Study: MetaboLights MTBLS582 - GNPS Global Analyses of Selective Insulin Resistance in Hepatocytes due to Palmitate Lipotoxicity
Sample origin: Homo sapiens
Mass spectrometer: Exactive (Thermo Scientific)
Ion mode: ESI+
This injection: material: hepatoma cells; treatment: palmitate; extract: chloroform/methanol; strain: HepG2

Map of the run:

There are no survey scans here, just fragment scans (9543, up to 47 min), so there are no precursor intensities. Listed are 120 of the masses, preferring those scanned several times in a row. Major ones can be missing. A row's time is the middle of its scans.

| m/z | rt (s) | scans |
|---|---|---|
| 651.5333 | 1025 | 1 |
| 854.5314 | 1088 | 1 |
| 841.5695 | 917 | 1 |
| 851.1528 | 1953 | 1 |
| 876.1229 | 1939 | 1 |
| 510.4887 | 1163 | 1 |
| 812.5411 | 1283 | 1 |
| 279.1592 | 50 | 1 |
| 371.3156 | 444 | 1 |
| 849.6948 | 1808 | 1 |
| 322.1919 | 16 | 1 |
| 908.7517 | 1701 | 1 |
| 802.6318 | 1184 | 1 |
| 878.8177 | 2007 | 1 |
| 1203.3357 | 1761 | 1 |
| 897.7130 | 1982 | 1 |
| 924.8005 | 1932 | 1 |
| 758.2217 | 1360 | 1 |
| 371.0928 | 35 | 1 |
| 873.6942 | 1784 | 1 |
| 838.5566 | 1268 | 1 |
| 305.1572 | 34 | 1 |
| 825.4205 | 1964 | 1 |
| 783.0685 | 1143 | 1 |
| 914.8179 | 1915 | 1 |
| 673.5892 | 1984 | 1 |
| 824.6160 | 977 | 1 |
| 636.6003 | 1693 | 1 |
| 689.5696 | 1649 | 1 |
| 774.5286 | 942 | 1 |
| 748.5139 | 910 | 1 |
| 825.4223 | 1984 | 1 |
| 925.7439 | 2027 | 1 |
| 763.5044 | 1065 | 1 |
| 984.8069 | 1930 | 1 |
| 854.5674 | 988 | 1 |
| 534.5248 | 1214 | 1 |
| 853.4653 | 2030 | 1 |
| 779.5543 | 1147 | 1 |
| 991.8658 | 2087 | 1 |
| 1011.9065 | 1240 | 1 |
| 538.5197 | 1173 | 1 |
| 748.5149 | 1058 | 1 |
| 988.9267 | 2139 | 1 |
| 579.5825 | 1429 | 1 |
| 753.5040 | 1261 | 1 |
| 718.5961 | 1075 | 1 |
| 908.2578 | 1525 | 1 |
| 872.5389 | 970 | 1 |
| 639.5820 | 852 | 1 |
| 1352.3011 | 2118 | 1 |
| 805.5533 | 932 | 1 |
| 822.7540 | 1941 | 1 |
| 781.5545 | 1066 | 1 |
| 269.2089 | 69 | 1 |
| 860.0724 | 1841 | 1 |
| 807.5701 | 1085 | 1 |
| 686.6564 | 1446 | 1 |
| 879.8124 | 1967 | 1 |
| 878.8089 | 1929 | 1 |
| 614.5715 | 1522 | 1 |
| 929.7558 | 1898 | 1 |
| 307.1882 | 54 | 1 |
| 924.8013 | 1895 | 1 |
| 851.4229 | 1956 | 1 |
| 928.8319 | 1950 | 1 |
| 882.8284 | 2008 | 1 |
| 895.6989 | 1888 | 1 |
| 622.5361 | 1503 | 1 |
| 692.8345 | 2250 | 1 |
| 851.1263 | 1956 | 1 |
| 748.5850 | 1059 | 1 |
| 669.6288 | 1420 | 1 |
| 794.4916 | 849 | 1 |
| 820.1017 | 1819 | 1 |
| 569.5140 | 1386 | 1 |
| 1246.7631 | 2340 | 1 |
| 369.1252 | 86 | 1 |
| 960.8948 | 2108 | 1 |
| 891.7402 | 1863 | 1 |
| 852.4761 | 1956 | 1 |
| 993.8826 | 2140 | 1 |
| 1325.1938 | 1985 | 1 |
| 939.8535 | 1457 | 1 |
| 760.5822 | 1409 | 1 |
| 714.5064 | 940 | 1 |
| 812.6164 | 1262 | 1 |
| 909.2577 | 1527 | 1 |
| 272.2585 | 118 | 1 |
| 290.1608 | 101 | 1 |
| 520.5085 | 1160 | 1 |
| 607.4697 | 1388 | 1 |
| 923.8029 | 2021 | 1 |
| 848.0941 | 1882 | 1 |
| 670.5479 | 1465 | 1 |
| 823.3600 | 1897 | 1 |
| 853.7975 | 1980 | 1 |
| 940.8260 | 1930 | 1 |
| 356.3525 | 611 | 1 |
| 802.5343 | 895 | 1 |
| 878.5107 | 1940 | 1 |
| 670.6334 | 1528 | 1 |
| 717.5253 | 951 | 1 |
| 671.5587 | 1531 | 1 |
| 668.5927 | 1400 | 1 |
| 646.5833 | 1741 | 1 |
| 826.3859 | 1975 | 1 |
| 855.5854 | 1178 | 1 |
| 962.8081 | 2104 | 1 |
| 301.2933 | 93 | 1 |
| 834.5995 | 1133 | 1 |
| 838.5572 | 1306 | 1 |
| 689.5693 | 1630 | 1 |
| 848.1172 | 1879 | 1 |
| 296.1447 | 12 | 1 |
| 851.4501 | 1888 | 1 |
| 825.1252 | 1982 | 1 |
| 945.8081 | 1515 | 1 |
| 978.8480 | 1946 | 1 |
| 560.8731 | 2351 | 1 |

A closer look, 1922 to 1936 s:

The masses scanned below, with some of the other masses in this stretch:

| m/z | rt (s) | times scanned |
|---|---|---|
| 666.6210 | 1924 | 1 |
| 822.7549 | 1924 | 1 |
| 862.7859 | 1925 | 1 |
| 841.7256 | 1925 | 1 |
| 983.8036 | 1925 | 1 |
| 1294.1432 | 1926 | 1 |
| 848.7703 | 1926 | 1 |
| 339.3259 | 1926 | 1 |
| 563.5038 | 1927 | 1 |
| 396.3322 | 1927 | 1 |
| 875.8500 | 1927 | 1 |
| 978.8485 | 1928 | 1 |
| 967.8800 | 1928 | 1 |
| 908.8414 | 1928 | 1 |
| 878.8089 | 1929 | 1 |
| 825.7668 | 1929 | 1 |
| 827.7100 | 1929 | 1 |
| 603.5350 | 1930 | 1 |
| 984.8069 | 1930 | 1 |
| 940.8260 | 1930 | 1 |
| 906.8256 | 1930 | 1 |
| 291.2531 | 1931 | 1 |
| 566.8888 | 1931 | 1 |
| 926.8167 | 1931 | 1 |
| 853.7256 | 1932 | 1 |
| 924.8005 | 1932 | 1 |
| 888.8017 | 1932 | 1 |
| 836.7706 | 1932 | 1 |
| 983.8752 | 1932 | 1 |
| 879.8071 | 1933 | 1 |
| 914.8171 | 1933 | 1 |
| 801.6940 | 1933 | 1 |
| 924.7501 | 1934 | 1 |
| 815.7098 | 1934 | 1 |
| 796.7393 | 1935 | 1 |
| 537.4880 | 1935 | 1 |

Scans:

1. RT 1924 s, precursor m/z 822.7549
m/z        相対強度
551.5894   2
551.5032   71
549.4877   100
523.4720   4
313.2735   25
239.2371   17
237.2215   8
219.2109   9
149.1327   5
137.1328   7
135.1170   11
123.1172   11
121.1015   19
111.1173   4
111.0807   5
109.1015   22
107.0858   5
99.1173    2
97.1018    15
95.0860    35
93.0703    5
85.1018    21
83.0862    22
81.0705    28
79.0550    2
Lipid: TG 48:1 (C51H96O6, [M+NH4]+).
Annotated peaks: m/z 239.2371 C16H31O+; m/z 237.2215 C16H29O+; m/z 219.2109 C16H27+; m/z 149.1327 C11H17+; m/z 137.1328 C10H17+; m/z 135.1170 C10H15+; m/z 123.1172 C9H15+; m/z 121.1015 C9H13+; m/z 111.0807 C7H11O+; m/z 109.1015 C8H13+; m/z 107.0858 C8H11+; m/z 97.1018 C7H13+; m/z 95.0860 C7H11+; m/z 93.0703 C7H9+; m/z 85.1018 C6H13+; m/z 83.0862 C6H11+; m/z 81.0705 C6H9+

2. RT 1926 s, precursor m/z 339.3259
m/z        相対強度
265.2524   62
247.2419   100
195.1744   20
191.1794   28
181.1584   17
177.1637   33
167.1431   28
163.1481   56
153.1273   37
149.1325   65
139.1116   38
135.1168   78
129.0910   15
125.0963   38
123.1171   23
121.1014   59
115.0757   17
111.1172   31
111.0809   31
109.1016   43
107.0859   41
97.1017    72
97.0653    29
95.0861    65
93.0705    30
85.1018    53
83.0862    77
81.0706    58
Composition C22H43O2+; not identified further.
Annotated peaks: m/z 195.1744 C13H23O+ (C9H20O lost); m/z 177.1637 C13H21+; m/z 167.1431 C11H19O+ (C11H24O lost); m/z 163.1481 C12H19+; m/z 153.1273 C10H17O+ (C12H26O lost); m/z 149.1325 C11H17+; m/z 139.1116 C9H15O+; m/z 135.1168 C10H15+; m/z 129.0910 C7H13O2+; m/z 125.0963 C8H13O+; m/z 123.1171 C9H15+; m/z 121.1014 C9H13+; m/z 115.0757 C6H11O2+; m/z 111.1172 C8H15+; m/z 111.0809 C7H11O+; m/z 109.1016 C8H13+; m/z 107.0859 C8H11+; m/z 97.1017 C7H13+; m/z 97.0653 C6H9O+; m/z 95.0861 C7H11+; m/z 93.0705 C7H9+; m/z 85.1018 C6H13+; m/z 83.0862 C6H11+; m/z 81.0706 C6H9+

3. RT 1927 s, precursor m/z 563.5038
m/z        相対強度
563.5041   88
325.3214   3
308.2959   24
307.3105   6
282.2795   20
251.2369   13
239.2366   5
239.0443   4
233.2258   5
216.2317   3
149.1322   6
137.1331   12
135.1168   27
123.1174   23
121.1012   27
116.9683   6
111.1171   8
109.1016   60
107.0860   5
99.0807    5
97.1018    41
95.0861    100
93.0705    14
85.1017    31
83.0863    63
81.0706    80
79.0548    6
Ion C36H67O4+, likely [M+H-H2O]+ of C36H68O5; structure open.
Annotated peaks: m/z 563.5041 precursor; m/z 149.1322 C11H17+; m/z 137.1331 C10H17+; m/z 135.1168 C10H15+; m/z 123.1174 C9H15+; m/z 121.1012 C9H13+; m/z 111.1171 C8H15+; m/z 109.1016 C8H13+; m/z 107.0860 C8H11+; m/z 99.0807 C6H11O+; m/z 97.1018 C7H13+; m/z 95.0861 C7H11+; m/z 93.0705 C7H9+; m/z 85.1017 C6H13+; m/z 83.0863 C6H11+; m/z 81.0706 C6H9+; m/z 79.0548 C6H7+

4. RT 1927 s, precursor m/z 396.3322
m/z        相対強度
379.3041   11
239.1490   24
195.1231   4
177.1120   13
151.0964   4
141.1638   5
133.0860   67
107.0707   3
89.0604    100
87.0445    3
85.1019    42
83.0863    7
Ion C20H46NO6+, likely [M+NH4]+ of C20H42O6; structure open.
Structure candidates for C20H42O6 [M+NH4]+, most likely first: 2-[2-[2-[2-(2-decoxyethoxy)ethoxy]ethoxy]ethoxy]ethanol, CCCCCCCCCCOCCOCCOCCOCCOCCO, p=0.52; CCCCC(C)CCCCOCCOCCOCCOCCOCCO, p=0.06; CCCCCCC(C)CCOCCOCCOCCOCCOCCO, p=0.05; CC(C)CCCCCCCOCCOCCOCCOCCOCCO, p=0.04; CCCCCC(C)CCCOCCOCCOCCOCCOCCO, p=0.04; none of these, p=0.29
Annotated peaks: m/z 239.1490 C10H23O6+ (C10H23N lost); m/z 195.1231 C8H19O5+; m/z 177.1120 C8H17O4+; m/z 151.0964 C6H15O4+; m/z 141.1638 C10H21+; m/z 133.0860 C6H13O3+; m/z 89.0604 C4H9O2+; m/z 85.1019 C6H13+; m/z 83.0863 C6H11+

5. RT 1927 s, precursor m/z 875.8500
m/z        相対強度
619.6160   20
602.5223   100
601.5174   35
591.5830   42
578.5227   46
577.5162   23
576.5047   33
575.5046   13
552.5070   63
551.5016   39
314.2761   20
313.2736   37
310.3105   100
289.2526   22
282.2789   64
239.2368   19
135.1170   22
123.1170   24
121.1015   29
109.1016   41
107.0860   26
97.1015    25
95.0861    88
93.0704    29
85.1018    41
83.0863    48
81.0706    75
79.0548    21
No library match. Formula: undetermined. Low-mass fragments fit 135.1170 C10H15+, 123.1170 C9H15+, 121.1015 C9H13+, 109.1016 C8H13+, 107.0860 C8H11+, 97.1015 C7H13+, 95.0861 C7H11+, 93.0704 C7H9+, 85.1018 C6H13+, 83.0863 C6H11+, 81.0706 C6H9+, 79.0548 C6H7+.

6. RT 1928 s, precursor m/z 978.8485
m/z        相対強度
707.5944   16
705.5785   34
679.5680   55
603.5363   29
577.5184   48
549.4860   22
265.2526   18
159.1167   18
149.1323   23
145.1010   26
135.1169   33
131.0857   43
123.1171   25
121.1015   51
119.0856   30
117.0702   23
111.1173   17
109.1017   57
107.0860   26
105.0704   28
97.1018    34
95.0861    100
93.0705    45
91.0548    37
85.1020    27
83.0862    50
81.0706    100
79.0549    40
Level 3: TG 60:7 | C63H108O6 | [M+NH4]+.
Annotated peaks: m/z 679.5680 C45H75O4+; m/z 603.5363 C39H71O4+; m/z 159.1167 C12H15+; m/z 149.1323 C11H17+; m/z 145.1010 C11H13+; m/z 135.1169 C10H15+; m/z 131.0857 C10H11+; m/z 123.1171 C9H15+; m/z 121.1015 C9H13+; m/z 119.0856 C9H11+; m/z 117.0702 C9H9+; m/z 111.1173 C8H15+; m/z 109.1017 C8H13+; m/z 107.0860 C8H11+; m/z 105.0704 C8H9+; m/z 97.1018 C7H13+; m/z 95.0861 C7H11+; m/z 93.0705 C7H9+; m/z 91.0548 C7H7+; m/z 85.1020 C6H13+; m/z 83.0862 C6H11+; m/z 81.0706 C6H9+; m/z 79.0549 C6H7+

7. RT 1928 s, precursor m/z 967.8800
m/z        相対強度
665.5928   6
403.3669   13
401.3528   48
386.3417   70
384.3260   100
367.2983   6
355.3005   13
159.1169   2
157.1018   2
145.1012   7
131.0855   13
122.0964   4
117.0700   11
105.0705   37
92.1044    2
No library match. Formula: undetermined. Low-mass fragments fit 131.0855 C10H11+, 117.0700 C9H9+, 105.0705 C8H9+.

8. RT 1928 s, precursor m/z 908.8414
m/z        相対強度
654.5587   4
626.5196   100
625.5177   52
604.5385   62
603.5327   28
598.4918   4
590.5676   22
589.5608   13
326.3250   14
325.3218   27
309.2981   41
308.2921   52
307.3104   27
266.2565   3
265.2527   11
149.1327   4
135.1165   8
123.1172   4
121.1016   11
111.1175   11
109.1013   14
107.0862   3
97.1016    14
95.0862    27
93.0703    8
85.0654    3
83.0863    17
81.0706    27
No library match. Formula: undetermined. Low-mass fragments fit 121.1016 C9H13+, 111.1175 C8H15+, 109.1013 C8H13+, 97.1016 C7H13+, 95.0862 C7H11+, 93.0703 C7H9+, 83.0863 C6H11+, 81.0706 C6H9+.

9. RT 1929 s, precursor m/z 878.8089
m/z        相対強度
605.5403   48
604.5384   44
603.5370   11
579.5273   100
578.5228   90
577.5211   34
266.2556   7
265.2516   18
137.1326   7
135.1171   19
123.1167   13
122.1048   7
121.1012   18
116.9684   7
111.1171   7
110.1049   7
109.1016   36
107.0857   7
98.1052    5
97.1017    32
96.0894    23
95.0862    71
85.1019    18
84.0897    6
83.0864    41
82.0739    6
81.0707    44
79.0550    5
Best ion formula, uncertain: C55H106NO6+. The selected precursor is its M+2 isotope peak.

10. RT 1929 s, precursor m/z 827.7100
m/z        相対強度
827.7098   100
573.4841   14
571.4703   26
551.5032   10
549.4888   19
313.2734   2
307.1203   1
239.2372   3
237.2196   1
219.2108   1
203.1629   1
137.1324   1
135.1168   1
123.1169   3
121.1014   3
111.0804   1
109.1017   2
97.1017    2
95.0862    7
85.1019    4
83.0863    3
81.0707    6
Comes out with scan 1, and together they fit one molecule, C51H96O6, as [M+NH4]+ there and [M+Na]+ here. So this ion is probably C51H96NaO6+.
Annotated peaks: m/z 827.7098 precursor; m/z 571.4703 C35H64NaO4+; m/z 551.5032 C33H68NaO4+; m/z 239.2372 C16H31O+; m/z 219.2108 C16H27+; m/z 137.1324 C10H17+; m/z 123.1169 C9H15+; m/z 121.1014 C9H13+; m/z 109.1017 C8H13+; m/z 97.1017 C7H13+; m/z 95.0862 C7H11+; m/z 85.1019 C6H13+; m/z 83.0863 C6H11+; m/z 81.0707 C6H9+

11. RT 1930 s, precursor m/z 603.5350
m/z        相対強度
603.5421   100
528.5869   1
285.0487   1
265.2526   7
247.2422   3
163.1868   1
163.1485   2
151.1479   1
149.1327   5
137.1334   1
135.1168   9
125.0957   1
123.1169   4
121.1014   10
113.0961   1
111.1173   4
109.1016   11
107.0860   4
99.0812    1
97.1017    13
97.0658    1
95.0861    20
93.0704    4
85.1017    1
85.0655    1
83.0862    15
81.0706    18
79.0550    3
The ion is best explained as C39H71O4+.
Annotated peaks: m/z 603.5421 precursor; m/z 247.2422 C18H31+; m/z 163.1485 C12H19+; m/z 151.1479 C11H19+; m/z 149.1327 C11H17+; m/z 135.1168 C10H15+; m/z 123.1169 C9H15+; m/z 121.1014 C9H13+; m/z 113.0961 C7H13O+; m/z 111.1173 C8H15+; m/z 109.1016 C8H13+; m/z 107.0860 C8H11+; m/z 97.1017 C7H13+; m/z 97.0658 C6H9O+; m/z 95.0861 C7H11+; m/z 93.0704 C7H9+; m/z 85.1017 C6H13+; m/z 83.0862 C6H11+; m/z 81.0706 C6H9+; m/z 79.0550 C6H7+

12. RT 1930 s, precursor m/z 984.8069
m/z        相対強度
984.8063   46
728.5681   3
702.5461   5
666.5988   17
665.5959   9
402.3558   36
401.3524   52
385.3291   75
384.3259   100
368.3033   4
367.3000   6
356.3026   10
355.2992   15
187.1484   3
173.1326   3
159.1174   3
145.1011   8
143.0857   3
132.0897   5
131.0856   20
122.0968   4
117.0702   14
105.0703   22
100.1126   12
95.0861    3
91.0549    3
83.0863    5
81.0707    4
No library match. Formula: undetermined. Low-mass fragments fit 131.0856 C10H11+, 117.0702 C9H9+, 105.0703 C8H9+, 100.1126 C6H14N+.

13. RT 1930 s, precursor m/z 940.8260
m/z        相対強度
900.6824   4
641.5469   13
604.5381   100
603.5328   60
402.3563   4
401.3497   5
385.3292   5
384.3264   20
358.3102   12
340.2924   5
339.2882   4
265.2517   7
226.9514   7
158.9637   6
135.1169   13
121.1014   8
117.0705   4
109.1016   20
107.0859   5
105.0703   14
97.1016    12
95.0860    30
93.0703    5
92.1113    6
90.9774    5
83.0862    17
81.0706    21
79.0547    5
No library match. Formula: undetermined. Low-mass fragments fit 135.1169 C10H15+, 121.1014 C9H13+, 109.1016 C8H13+, 107.0859 C8H11+, 105.0703 C8H9+, 97.1016 C7H13+, 95.0860 C7H11+, 93.0703 C7H9+, 83.0862 C6H11+, 81.0706 C6H9+.

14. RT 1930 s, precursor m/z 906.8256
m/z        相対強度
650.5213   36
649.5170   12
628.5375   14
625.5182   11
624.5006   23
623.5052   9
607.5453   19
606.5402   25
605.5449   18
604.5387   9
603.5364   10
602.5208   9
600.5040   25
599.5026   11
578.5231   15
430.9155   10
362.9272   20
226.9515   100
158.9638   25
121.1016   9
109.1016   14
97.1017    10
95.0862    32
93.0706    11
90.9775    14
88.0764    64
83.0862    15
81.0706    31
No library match. Formula: undetermined. Low-mass fragments fit 121.1016 C9H13+, 109.1016 C8H13+, 97.1017 C7H13+, 95.0862 C7H11+, 93.0706 C7H9+, 88.0764 C4H10NO+, 83.0862 C6H11+, 81.0706 C6H9+.

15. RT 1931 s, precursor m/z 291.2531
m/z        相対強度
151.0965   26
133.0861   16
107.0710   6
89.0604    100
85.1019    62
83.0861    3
Ion C16H35O4+, likely [M+H]+ of C16H34O4; structure open. Likely class: Organooxygen compounds.
Annotated peaks: m/z 151.0965 C6H15O4+ (C10H20 lost); m/z 107.0710 C4H11O3+ (C12H24O lost); m/z 85.1019 C6H13+

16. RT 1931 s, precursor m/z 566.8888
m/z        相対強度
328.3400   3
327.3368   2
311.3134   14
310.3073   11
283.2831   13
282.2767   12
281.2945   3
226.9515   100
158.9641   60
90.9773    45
Reads as salt cluster ion.

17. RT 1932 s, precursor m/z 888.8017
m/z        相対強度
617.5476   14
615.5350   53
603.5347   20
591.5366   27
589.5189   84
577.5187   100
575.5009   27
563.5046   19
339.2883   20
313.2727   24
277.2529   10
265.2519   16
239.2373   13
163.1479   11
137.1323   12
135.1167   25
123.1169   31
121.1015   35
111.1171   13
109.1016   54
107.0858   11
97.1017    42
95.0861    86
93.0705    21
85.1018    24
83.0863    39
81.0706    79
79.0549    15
triacylglycerol; TG 53:3; C56H102O6; [M+NH4]+. Sum composition; the individual chains are not resolved.
Annotated peaks: m/z 591.5366 C38H71O4+; m/z 563.5046 C36H67O4+; m/z 277.2529 C19H33O+; m/z 239.2373 C16H31O+; m/z 163.1479 C12H19+; m/z 137.1323 C10H17+; m/z 135.1167 C10H15+; m/z 123.1169 C9H15+; m/z 121.1015 C9H13+; m/z 111.1171 C8H15+; m/z 109.1016 C8H13+; m/z 107.0858 C8H11+; m/z 97.1017 C7H13+; m/z 95.0861 C7H11+; m/z 93.0705 C7H9+; m/z 85.1018 C6H13+; m/z 83.0863 C6H11+; m/z 81.0706 C6H9+; m/z 79.0549 C6H7+

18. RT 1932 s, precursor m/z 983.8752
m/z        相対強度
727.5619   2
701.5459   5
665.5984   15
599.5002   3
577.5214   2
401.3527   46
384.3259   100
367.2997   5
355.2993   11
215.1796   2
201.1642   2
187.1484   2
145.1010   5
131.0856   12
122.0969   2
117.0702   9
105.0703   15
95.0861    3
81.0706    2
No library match. Formula: undetermined. Low-mass fragments fit 131.0856 C10H11+, 117.0702 C9H9+, 105.0703 C8H9+.

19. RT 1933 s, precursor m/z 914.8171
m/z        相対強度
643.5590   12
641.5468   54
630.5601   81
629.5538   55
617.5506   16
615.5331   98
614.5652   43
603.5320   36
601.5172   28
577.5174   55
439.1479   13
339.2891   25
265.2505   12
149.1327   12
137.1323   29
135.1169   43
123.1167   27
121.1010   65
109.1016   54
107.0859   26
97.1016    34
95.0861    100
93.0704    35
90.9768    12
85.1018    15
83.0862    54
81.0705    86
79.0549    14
C58H104O6, [M+NH4]+: TG 55:4 or an isomer (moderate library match).
Annotated peaks: m/z 629.5538 C41H73O4+; m/z 149.1327 C11H17+; m/z 137.1323 C10H17+; m/z 135.1169 C10H15+; m/z 123.1167 C9H15+; m/z 121.1010 C9H13+; m/z 109.1016 C8H13+; m/z 107.0859 C8H11+; m/z 97.1016 C7H13+; m/z 95.0861 C7H11+; m/z 93.0704 C7H9+

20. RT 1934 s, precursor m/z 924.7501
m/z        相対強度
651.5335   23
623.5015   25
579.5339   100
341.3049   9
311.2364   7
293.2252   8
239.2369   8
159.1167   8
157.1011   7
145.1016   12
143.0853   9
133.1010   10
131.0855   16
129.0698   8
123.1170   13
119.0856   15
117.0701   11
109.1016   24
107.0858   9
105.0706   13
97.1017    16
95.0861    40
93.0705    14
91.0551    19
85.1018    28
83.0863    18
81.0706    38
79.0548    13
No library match. Formula: undetermined. Low-mass fragments fit 145.1016 C11H13+, 123.1170 C9H15+, 119.0856 C9H11+, 117.0701 C9H9+, 109.1016 C8H13+, 107.0858 C8H11+, 105.0706 C8H9+, 97.1017 C7H13+, 95.0861 C7H11+, 93.0705 C7H9+, 91.0551 C7H7+, 85.1018 C6H13+, 83.0863 C6H11+, 81.0706 C6H9+, 79.0548 C6H7+. Commonly read as 91.0551 (benzyl or tropylium), though other structures fit.

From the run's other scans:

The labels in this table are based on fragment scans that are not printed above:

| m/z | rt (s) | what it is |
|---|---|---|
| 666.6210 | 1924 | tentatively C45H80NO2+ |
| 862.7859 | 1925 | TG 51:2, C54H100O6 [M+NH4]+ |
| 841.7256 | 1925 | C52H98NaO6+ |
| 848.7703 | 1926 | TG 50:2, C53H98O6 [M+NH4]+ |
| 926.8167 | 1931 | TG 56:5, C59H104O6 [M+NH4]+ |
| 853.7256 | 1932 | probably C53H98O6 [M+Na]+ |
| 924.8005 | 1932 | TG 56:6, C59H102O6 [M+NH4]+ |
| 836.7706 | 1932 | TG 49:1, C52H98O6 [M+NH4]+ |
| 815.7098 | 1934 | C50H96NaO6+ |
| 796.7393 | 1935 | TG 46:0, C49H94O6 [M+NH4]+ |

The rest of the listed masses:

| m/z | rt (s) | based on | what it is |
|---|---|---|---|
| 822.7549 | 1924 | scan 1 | TG 48:1, C51H96O6 [M+NH4]+ |
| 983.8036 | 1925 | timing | probably [M+Na]+ of the molecule that gives 978.8485 (TG 60:7) |
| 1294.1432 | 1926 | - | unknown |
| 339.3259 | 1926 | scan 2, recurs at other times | C22H43O2+ (perhaps background, or a peak's tail) |
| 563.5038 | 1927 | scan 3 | probably C36H68O5 [M+H-H2O]+ |
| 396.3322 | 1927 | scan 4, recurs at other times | probably C20H42O6 [M+NH4]+ (perhaps background, or a peak's tail) |
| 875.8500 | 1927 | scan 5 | unknown |
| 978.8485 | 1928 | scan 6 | TG 60:7, C63H108O6 [M+NH4]+ |
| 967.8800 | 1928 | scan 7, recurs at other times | unknown (perhaps background, or a peak's tail) |
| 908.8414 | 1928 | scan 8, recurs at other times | unknown (perhaps background, or a peak's tail) |
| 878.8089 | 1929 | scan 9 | perhaps an isotope peak of C55H106NO6+ |
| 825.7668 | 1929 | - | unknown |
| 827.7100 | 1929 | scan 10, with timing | probably [M+Na]+ of the molecule that gives 822.7549 (TG 48:1) |
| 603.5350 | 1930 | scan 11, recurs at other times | C39H71O4+ (perhaps background, or a peak's tail) |
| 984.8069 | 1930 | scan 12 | unknown |
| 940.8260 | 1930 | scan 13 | unknown |
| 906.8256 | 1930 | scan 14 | unknown |
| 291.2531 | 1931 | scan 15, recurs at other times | probably C16H34O4 [M+H]+ (perhaps background, or a peak's tail) |
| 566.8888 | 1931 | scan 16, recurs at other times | probably a salt cluster ion (perhaps background, or a peak's tail) |
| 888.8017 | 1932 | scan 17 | TG 53:3, C56H102O6 [M+NH4]+ |
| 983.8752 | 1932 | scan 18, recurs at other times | unknown (perhaps background, or a peak's tail) |
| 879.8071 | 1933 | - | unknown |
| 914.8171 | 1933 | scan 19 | tentatively TG 55:4 or an isomer, C58H104O6 [M+NH4]+ |
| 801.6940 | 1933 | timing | probably [M+Na]+ of the molecule that gives 796.7393 (TG 46:0) |
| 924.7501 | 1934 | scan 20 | unknown |
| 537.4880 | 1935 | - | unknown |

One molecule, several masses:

- At 1924 s, 2 masses probably come from one molecule, TG 48:1 (C51H96O6): 822.7549 [M+NH4]+ and 827.7100 [M+Na]+.
- At 1928 s, 2 masses probably come from one molecule, TG 60:7 (C63H108O6): 978.8485 [M+NH4]+ and 983.8036 [M+Na]+.
- At 1935 s, 2 masses probably come from one molecule, TG 46:0 (C49H94O6): 796.7393 [M+NH4]+ and 801.6940 [M+Na]+.